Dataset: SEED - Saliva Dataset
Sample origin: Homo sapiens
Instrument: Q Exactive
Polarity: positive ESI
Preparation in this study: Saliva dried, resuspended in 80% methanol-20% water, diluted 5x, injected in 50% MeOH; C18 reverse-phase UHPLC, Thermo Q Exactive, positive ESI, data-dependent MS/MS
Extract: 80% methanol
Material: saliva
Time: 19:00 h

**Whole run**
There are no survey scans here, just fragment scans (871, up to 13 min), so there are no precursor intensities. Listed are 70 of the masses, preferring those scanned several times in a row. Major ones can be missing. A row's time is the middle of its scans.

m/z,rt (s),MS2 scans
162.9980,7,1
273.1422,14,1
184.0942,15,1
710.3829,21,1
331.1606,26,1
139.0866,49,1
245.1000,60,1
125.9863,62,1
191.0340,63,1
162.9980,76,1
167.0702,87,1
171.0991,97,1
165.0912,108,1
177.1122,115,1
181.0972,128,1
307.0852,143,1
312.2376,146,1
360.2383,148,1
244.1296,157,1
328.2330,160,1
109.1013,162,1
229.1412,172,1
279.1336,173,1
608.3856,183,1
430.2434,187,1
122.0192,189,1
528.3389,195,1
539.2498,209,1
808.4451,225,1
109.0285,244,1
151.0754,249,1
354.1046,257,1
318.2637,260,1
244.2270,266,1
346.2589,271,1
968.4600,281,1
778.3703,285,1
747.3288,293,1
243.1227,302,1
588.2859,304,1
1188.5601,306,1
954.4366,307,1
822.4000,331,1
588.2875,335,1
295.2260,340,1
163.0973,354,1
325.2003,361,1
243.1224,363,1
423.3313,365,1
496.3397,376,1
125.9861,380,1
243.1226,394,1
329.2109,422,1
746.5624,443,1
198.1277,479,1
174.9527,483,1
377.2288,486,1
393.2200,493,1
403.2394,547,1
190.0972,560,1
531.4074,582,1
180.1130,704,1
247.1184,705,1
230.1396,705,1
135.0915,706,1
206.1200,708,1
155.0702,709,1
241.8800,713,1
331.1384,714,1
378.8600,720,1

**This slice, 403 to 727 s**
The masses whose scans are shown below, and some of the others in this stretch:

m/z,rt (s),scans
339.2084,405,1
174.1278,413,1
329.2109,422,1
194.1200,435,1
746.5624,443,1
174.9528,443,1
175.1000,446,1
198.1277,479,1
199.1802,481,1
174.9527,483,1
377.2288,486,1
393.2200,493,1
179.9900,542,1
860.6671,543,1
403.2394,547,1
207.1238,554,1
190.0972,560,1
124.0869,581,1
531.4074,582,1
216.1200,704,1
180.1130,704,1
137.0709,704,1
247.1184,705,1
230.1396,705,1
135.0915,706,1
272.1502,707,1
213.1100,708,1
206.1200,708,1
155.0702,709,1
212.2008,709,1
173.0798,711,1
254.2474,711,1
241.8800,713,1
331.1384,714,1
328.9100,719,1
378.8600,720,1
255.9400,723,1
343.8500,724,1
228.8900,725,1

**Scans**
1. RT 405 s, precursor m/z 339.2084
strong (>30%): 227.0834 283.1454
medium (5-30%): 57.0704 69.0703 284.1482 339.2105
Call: Neutral losses: C4H8 to 283.1454. By mass alone: 69.0703 C5H9+, 57.0704 C4H9+. Tentative formulas, best first: C19H32O3P+, score 0.19; C20H32ClO2+, score 0.11.

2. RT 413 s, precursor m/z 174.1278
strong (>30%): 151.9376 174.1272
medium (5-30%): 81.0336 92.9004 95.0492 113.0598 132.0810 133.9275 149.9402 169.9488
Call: Tentative composition C12H16N+.

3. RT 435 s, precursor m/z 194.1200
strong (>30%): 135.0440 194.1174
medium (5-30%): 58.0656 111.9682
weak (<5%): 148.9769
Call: Ion C11H16NO2+, likely [M+H]+ of C11H15NO2; structure open.
Ranked candidates for C11H15NO2 [M+H]+:
  Butyl 4-aminobenzoate, CCCCOC(=O)c1ccc(N)cc1, p=0.35
  pentyl pyridine-4-carboxylate, CCCCCOC(=O)c1ccncc1, p=0.04
  other, p=0.61
Annotated peaks:
  58.0656 C3H8N+
  135.0440 C8H7O2+ (loss of C3H9N)
  194.1174 C11H16NO2+ (precursor)

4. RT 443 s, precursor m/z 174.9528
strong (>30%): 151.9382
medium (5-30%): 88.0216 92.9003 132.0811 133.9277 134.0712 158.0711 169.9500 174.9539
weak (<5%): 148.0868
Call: Reads as inorganic or metal-containing ion.

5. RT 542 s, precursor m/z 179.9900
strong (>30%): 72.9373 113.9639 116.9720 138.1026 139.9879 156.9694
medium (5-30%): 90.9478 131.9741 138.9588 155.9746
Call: Reads as inorganic or metal-containing ion.

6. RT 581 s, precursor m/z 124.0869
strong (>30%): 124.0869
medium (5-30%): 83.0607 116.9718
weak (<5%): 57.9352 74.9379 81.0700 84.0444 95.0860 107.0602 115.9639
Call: Composition C6H10N3+; not identified further.

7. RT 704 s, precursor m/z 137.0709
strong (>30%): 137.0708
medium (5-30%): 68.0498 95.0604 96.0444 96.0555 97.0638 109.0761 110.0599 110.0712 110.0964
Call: Composition C7H9N2O+; not identified further.
Annotated peaks:
  68.0498 C4H6N+ (loss of C3H3NO)
  95.0604 C5H7N2+ (loss of C2H2O)
  96.0444 C5H6NO+ (loss of C2H3N)
  109.0761 C6H9N2+ (loss of CO)
  110.0599 C6H8NO+ (loss of HCN)
  137.0708 C7H9N2O+ (precursor)

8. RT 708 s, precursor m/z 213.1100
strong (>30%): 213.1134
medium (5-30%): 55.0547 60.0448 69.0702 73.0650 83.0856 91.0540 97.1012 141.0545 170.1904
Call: By mass alone: 141.0545 C7H9O3+, 97.1012 C7H13+, 91.0540 C7H7+, 83.0856 C6H11+, 73.0650 C4H9O+, 69.0702 C5H9+, 60.0448 C2H6NO+, 55.0547 C4H7+.

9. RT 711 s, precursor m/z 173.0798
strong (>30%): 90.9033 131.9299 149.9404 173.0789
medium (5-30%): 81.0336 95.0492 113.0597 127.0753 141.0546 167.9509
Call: Neutral losses: CH4O to 141.0546, CH2O2 to 127.0753, C2H4O2 to 113.0597. By mass alone: 141.0546 C7H9O3+, 127.0753 C7H11O2+, 113.0597 C6H9O2+, 95.0492 C6H7O+, 81.0336 C5H5O+.

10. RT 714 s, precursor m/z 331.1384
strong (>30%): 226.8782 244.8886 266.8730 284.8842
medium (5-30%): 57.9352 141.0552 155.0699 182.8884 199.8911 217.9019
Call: By mass alone: 141.0552 C7H9O3+.

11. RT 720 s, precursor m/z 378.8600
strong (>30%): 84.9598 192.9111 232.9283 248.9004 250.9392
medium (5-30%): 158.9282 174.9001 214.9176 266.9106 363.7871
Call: Reads as inorganic or metal-containing ion.

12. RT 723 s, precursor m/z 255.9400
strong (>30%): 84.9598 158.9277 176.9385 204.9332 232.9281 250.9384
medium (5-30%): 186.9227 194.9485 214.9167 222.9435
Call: Reads as inorganic or metal-containing ion.

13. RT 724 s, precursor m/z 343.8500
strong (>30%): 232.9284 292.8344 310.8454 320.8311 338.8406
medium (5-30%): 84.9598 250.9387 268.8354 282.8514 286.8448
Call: Reads as inorganic or metal-containing ion.

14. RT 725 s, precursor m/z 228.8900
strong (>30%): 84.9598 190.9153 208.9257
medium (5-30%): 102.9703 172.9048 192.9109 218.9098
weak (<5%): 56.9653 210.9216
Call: Reads as inorganic or metal-containing ion.

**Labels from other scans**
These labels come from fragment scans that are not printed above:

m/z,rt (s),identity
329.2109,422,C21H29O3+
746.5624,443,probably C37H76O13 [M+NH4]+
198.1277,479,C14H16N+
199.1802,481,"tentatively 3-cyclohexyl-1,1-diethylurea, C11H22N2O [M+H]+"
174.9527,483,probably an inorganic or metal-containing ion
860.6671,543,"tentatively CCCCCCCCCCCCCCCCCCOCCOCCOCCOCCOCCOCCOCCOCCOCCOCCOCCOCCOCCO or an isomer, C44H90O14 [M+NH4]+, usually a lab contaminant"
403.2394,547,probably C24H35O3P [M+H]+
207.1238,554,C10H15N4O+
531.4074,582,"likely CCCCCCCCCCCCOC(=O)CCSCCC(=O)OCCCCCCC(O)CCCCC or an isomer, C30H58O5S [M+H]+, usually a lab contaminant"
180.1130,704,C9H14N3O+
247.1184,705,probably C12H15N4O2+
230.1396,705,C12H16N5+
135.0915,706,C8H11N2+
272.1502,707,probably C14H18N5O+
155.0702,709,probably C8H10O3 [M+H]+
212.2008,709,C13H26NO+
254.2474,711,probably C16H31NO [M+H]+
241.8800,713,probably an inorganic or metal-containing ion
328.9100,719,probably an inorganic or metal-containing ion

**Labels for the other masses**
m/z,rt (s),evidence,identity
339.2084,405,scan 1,unknown
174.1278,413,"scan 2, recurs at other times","tentatively C12H16N+ (perhaps background, or a peak's tail)"
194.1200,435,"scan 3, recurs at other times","probably C11H15NO2 [M+H]+ (perhaps background, or a peak's tail)"
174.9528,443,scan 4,probably an inorganic or metal-containing ion
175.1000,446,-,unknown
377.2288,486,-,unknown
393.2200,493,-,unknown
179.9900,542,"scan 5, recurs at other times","probably an inorganic or metal-containing ion (perhaps background, or a peak's tail)"
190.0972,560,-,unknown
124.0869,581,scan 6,probably C6H10N3+
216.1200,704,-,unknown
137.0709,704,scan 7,C7H9N2O+
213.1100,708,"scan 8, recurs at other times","unknown (perhaps background, or a peak's tail)"
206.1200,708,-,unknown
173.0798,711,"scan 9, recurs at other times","unknown (perhaps background, or a peak's tail)"
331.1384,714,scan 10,unknown
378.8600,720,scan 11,probably an inorganic or metal-containing ion
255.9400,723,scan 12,probably an inorganic or metal-containing ion
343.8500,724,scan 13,probably an inorganic or metal-containing ion
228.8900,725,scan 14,probably an inorganic or metal-containing ion